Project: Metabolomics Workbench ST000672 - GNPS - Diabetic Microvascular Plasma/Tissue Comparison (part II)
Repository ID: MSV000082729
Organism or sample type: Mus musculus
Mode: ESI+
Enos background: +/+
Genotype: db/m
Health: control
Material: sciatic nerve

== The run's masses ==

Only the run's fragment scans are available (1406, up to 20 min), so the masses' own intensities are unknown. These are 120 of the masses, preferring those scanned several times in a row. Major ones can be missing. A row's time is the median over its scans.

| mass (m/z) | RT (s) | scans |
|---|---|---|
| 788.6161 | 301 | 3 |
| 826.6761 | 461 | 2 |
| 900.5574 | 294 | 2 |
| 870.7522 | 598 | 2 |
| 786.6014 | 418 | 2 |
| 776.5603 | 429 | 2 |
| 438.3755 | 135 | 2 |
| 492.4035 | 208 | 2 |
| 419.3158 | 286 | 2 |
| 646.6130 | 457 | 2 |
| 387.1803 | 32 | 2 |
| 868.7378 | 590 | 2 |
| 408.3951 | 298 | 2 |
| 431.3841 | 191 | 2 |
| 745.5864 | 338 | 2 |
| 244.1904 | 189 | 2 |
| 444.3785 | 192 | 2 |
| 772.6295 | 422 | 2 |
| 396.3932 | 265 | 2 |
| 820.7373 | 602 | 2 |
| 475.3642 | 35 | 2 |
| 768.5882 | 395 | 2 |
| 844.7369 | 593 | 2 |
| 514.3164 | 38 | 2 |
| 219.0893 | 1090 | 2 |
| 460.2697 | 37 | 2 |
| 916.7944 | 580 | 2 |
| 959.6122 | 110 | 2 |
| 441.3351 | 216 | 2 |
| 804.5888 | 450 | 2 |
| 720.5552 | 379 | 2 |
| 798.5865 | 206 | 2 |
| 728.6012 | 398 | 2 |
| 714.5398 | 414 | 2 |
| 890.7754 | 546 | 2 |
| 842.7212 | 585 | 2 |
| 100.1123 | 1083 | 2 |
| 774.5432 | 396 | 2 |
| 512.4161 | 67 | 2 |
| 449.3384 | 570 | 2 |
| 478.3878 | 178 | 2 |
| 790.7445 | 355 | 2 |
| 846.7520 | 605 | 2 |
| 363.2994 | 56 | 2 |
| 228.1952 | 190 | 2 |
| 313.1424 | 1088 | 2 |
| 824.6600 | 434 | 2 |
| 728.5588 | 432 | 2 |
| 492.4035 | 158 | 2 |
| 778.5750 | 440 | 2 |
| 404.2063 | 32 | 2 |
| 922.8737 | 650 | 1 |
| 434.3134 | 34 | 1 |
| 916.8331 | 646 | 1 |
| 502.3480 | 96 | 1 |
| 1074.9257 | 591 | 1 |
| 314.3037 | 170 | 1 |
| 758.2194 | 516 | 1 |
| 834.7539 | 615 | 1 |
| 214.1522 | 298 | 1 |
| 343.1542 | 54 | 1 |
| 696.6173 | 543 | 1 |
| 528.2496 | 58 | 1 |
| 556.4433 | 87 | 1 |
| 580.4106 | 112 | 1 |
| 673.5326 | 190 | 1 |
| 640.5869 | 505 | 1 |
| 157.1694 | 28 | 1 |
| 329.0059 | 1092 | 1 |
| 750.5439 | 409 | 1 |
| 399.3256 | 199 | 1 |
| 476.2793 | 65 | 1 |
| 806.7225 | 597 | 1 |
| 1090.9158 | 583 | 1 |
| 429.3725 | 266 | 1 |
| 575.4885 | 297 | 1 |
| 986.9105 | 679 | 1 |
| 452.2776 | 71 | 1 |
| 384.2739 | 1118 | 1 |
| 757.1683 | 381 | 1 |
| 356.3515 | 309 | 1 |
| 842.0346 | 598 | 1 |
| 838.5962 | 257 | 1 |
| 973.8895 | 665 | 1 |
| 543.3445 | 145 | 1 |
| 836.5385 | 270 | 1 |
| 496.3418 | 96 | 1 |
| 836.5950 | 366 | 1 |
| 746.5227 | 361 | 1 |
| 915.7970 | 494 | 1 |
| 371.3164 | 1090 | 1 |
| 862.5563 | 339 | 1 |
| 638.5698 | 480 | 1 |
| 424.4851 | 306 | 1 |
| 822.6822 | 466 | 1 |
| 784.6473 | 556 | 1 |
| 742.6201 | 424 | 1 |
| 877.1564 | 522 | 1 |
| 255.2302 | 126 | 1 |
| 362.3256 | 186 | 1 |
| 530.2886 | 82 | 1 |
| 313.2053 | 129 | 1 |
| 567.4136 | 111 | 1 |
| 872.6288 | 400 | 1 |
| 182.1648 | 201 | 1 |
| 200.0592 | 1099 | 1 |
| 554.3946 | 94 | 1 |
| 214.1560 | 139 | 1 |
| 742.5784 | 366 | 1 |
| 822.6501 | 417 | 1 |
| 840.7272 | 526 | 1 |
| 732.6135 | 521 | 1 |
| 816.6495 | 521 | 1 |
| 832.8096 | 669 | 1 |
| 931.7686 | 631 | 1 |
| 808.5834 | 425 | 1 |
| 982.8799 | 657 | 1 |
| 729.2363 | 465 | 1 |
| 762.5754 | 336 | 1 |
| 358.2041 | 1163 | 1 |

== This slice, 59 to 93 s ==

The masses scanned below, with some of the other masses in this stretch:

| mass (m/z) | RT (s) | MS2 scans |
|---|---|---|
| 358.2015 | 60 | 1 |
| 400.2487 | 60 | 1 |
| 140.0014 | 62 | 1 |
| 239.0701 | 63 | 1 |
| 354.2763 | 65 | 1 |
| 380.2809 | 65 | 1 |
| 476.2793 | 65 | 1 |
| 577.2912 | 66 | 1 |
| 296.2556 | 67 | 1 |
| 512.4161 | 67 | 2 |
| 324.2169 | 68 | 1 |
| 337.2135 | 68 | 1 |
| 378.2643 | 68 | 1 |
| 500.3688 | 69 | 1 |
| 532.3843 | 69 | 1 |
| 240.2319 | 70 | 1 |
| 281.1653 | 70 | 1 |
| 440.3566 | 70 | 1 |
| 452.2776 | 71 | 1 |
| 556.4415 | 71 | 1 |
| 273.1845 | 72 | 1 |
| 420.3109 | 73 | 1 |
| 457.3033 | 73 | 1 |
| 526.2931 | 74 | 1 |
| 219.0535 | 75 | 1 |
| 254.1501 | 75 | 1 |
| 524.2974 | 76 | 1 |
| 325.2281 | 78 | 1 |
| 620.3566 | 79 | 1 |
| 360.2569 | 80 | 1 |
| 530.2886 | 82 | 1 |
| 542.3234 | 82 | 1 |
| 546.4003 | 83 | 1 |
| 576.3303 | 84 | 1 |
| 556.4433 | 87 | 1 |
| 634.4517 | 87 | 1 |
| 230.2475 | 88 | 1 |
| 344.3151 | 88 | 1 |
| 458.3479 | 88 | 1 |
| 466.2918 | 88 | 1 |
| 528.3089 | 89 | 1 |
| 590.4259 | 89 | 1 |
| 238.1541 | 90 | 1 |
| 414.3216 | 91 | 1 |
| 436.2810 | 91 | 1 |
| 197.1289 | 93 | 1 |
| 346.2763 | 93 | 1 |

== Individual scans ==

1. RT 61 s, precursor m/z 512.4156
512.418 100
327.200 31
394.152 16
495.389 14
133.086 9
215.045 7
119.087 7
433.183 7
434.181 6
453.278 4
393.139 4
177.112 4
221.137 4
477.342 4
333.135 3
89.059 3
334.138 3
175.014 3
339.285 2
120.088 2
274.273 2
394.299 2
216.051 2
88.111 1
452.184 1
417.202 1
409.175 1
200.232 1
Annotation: Likely formula C26H54O8 ([M+NH4]+, ion C26H58NO8+). (p = 0.89). Likely class: Organooxygen compounds.
Annotated peaks:
m/z 512.418 C26H58NO8+ (precursor)
m/z 495.389 C26H55O8+
m/z 327.200 C14H31O8+
m/z 274.273 C16H36NO2+
m/z 177.112 C8H17O4+
m/z 133.086 C6H13O3+
m/z 119.087 C9H11+
m/z 89.059 C4H9O2+
Ranked candidates for C26H54O8 [M+NH4]+:
Dodecylheptaglycol, CCCCCCCCCCCCOCCOCCOCCOCCOCCOCCOCCO, p=38%
CCCCCCCCCCC(C)OCCOCCOCCOCCOCCOCCOCCO (in silico), p=5%
not listed, p=57%

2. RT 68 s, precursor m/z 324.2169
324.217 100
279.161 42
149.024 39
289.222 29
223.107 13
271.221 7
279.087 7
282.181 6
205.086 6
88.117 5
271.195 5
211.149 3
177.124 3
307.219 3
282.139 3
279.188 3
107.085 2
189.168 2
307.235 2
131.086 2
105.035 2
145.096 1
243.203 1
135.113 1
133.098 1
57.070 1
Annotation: Composition C18H30NO4+; not identified further. This scan alone may not settle the call. (p = 0.96).
Annotated peaks:
m/z 324.217 C18H30NO4+ (precursor)
m/z 282.181 C16H26O4+•
m/z 279.161 C16H23O4+
m/z 271.195 C18H25NO+•
m/z 211.149 C16H19+
m/z 149.024 C8H5O3+
m/z 131.086 C10H11+
m/z 107.085 C8H11+

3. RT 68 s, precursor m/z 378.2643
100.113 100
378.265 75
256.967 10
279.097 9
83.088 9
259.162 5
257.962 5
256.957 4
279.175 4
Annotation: Likely formula C22H35NO4 ([M+H]+, ion C22H36NO4+). (p = 0.92).
Annotated peaks:
m/z 378.265 C22H36NO4+ (precursor)
m/z 279.175 C20H23O+
m/z 100.113 C6H14N+

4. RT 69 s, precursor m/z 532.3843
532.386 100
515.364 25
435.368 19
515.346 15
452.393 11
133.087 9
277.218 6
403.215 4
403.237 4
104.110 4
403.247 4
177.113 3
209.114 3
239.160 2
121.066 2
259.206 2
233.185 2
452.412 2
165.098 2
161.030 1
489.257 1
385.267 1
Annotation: Composition C28H54NO8+; not identified further. This scan alone may not settle the call.

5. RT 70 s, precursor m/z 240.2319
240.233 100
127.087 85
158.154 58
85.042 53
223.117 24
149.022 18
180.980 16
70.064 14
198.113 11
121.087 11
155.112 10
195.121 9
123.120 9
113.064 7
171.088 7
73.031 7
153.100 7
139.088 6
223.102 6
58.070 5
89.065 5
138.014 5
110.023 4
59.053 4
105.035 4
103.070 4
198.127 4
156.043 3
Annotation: Composition C15H30NO+; not identified further. This scan alone may not settle the call.

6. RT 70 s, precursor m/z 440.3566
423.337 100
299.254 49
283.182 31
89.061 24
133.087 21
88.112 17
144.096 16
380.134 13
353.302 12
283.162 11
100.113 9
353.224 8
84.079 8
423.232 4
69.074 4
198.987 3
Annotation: Ion formula probably C22H50NO7+. This scan alone may not settle the call.

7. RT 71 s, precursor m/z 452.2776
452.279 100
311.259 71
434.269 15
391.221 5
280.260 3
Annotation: [M+H]+ of LPE 16:1, C21H42NO7P (rule-based lipid annotation). Double-bond position and branching are not determined.
Annotated peaks:
m/z 452.279 C21H43NO7P+ (precursor)
m/z 434.269 C21H41NO6P+
m/z 311.259 C19H35O3+

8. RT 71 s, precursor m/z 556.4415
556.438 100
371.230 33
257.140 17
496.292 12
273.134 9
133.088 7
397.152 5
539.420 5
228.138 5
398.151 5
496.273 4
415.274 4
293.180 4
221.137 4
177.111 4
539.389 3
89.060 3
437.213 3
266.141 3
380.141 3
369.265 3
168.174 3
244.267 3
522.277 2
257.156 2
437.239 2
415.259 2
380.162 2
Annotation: Small ions: 168.174 C11H22N+, 89.060 C4H9O2+. No formula scored well. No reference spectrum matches.

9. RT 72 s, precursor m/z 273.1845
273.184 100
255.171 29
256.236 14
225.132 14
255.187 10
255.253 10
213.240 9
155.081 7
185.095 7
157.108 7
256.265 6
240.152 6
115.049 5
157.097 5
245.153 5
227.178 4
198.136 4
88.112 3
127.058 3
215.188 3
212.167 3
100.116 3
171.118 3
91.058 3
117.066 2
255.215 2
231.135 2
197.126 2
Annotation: Ion formula probably C18H25O2+.

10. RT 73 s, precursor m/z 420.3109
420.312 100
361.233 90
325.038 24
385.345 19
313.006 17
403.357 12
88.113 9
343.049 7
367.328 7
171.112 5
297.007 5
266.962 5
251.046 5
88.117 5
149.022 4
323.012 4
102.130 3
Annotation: Likely formula C23H43NO4 ([M+Na]+, ion C23H43NNaO4+). This scan alone may not settle the call. (p = 0.77).
Annotated peaks:
m/z 420.312 C23H43NNaO4+ (precursor)
m/z 361.233 C20H34NaO4+
m/z 149.022 C6H6NaO3+
m/z 88.113 C5H14N+

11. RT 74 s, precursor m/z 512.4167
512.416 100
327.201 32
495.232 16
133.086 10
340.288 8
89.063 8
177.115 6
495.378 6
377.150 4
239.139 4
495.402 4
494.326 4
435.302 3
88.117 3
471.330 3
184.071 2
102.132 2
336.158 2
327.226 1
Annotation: Likely formula C26H54O8 ([M+NH4]+, ion C26H58NO8+).

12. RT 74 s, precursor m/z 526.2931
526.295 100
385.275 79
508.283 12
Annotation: LPE 22:6, C27H44NO7P, [M+H]+; lysophosphatidylethanolamine by its class-specific fragments.
Annotated peaks:
m/z 526.295 C27H45NO7P+ (precursor)
m/z 508.283 C27H43NO6P+
m/z 385.275 C25H37O3+

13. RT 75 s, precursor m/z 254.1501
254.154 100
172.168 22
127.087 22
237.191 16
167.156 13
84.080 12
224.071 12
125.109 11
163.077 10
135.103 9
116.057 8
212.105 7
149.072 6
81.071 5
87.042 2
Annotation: Mass differences fit C3H6 to 212.105. Small ions: 127.087 C6H11N2O+, 84.080 C5H10N+. Possible markers: 84.080 (lysine or pipecolate immonium). No formula scored well. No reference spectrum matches.

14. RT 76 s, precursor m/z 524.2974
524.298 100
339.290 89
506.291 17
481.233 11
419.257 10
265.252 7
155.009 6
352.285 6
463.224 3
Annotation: Level 3: C24H46NO9P | [M+H]+ | LPS 18:1 or isomer. (lysophosphatidylserine).
Annotated peaks:
m/z 524.298 C24H47NO9P+ (precursor)
m/z 506.291 C24H45NO8P+
m/z 419.257 C21H40O6P+
m/z 352.285 C21H38NO3+
m/z 339.290 C21H39O3+
m/z 265.252 C18H33O+

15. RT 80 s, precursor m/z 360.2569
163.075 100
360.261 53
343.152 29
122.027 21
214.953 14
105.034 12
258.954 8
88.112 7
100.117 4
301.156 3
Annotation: Candidate ion formulas, none certain: C19H38NO3S+, score 0.54. Top candidate: [M+H]+ of C19H37NO3S. Under C19H38NO3S+: peaks explained: 163.075 C10H11O2+, 122.027 C3H8NO2S+, 105.034 C7H5O+, 88.112 C5H14N+. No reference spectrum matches.

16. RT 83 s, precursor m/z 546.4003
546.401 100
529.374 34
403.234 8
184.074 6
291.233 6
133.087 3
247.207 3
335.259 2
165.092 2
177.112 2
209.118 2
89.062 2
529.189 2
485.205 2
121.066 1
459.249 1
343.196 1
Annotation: Likely formula C29H52O8 ([M+NH4]+, ion C29H56NO8+). (p = 0.99).
Annotated peaks:
m/z 546.401 C29H56NO8+ (precursor)
m/z 529.374 C29H53O8+
m/z 403.234 C20H35O8+
m/z 291.233 C19H31O2+
m/z 247.207 C17H27O+
m/z 209.118 C12H17O3+
m/z 165.092 C10H13O2+
Ranked candidates for C29H52O8 [M+NH4]+:
CCCCCCC(C)(C)c1ccc(OCCOCCOCCOCCOCCOCCOCCO)cc1, p=31%
CCCCCCCCCc1ccc(OCCOCCOCCOCCOCCOCCOCCO)cc1, p=15%
CCC(C)CCC(CC)c1ccc(OCCOCCOCCOCCOCCOCCOCCO)cc1, p=5%
CC(C)CCCCCCc1ccc(OCCOCCOCCOCCOCCOCCOCCO)cc1, p=4%
not listed, p=45%

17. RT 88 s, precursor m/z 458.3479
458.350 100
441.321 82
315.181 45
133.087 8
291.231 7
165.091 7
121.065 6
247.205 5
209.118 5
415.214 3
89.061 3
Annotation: Likely formula C25H44O6 ([M+NH4]+, ion C25H48NO6+). (p = 0.99). Likely class: Benzene and substituted derivatives.
Annotated peaks:
m/z 458.350 C25H48NO6+ (precursor)
m/z 441.321 C25H45O6+
m/z 315.181 C16H27O6+
m/z 247.205 C17H27O+
m/z 209.118 C12H17O3+
m/z 165.091 C10H13O2+
m/z 121.065 C8H9O+
Ranked candidates for C25H44O6 [M+NH4]+:
CCCCCCC(C)(C)c1ccc(OCCOCCOCCOCCOCCO)cc1, p=50%
CCCCCCCCCc1ccc(OCCOCCOCCOCCOCCO)cc1, p=6%
CCC(C)CCC(CC)c1ccc(OCCOCCOCCOCCOCCO)cc1, p=4%
CCCCCC(C)(CC)c1ccc(OCCOCCOCCOCCOCCO)cc1, p=4%
not listed, p=36%

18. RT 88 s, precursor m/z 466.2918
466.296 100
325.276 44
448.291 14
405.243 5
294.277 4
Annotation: lysophosphatidylethanolamine; LPE 17:1; C22H44NO7P; [M+H]+.
Annotated peaks:
m/z 466.296 C22H45NO7P+ (precursor)
m/z 405.243 C20H38O6P+
m/z 325.276 C20H37O3+

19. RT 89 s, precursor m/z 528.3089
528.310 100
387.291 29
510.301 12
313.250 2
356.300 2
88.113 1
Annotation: LPE 22:5, C27H46NO7P, [M+H]+; lysophosphatidylethanolamine by its class-specific fragments.
Annotated peaks:
m/z 528.310 C27H47NO7P+ (precursor)
m/z 510.301 C27H45NO6P+
m/z 387.291 C25H39O3+

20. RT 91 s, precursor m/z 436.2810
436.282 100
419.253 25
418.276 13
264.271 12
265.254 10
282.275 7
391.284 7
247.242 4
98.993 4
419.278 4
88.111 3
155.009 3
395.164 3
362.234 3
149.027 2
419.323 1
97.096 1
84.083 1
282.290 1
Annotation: Composition C21H43NO6P+; not identified further. This scan alone may not settle the call.

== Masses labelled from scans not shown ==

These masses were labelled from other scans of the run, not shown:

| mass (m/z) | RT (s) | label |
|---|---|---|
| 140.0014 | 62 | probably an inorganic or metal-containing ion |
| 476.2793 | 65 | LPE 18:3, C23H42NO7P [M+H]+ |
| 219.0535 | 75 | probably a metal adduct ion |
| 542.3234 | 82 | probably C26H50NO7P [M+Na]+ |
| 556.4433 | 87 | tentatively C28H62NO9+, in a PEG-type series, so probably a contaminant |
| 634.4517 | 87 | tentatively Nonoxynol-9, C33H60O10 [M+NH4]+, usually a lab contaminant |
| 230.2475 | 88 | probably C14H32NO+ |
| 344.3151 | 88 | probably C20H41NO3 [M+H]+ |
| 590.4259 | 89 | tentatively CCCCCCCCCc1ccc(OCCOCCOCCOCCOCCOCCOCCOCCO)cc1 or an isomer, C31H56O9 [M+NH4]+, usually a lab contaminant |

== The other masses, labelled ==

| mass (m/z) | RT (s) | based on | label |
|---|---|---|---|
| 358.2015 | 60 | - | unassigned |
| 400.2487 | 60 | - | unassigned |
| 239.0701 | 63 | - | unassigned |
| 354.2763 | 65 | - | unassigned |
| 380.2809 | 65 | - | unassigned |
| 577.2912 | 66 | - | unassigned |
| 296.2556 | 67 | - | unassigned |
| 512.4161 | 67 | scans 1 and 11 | probably C26H54O8 [M+NH4]+, in a PEG-type series, so probably a contaminant |
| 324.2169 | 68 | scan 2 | probably C18H30NO4+ |
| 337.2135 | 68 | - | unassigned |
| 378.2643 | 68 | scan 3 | probably C22H35NO4 [M+H]+ |
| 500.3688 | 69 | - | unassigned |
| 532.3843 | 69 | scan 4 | probably C28H54NO8+ |
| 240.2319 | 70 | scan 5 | probably C15H30NO+ |
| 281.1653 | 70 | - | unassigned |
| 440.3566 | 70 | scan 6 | tentatively C22H50NO7+ |
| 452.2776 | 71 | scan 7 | LPE 16:1, C21H42NO7P [M+H]+ |
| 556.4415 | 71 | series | likely an ethoxylated polymer, in a series 44.026 Da apart in neutral mass |
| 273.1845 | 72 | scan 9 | tentatively C18H25O2+ |
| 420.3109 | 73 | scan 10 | probably C23H43NO4 [M+Na]+ |
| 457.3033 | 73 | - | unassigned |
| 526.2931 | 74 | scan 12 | LPE 22:6, C27H44NO7P [M+H]+ |
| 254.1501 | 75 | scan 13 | unassigned |
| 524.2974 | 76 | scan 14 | tentatively LPS 18:1 or an isomer, C24H46NO9P [M+H]+ |
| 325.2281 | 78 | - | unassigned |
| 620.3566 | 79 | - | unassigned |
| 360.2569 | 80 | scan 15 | unassigned |
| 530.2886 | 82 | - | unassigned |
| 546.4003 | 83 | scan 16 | probably C29H52O8 [M+NH4]+, in a PEG-type series, so probably a contaminant |
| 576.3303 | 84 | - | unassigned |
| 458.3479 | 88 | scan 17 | probably C25H44O6 [M+NH4]+, in a PEG-type series, so probably a contaminant |
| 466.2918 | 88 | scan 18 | LPE 17:1, C22H44NO7P [M+H]+ |
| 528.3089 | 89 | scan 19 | LPE 22:5, C27H46NO7P [M+H]+ |
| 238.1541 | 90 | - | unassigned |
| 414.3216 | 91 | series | likely an ethoxylated polymer, in a series 44.026 Da apart in neutral mass |
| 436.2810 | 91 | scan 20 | probably C21H43NO6P+ |
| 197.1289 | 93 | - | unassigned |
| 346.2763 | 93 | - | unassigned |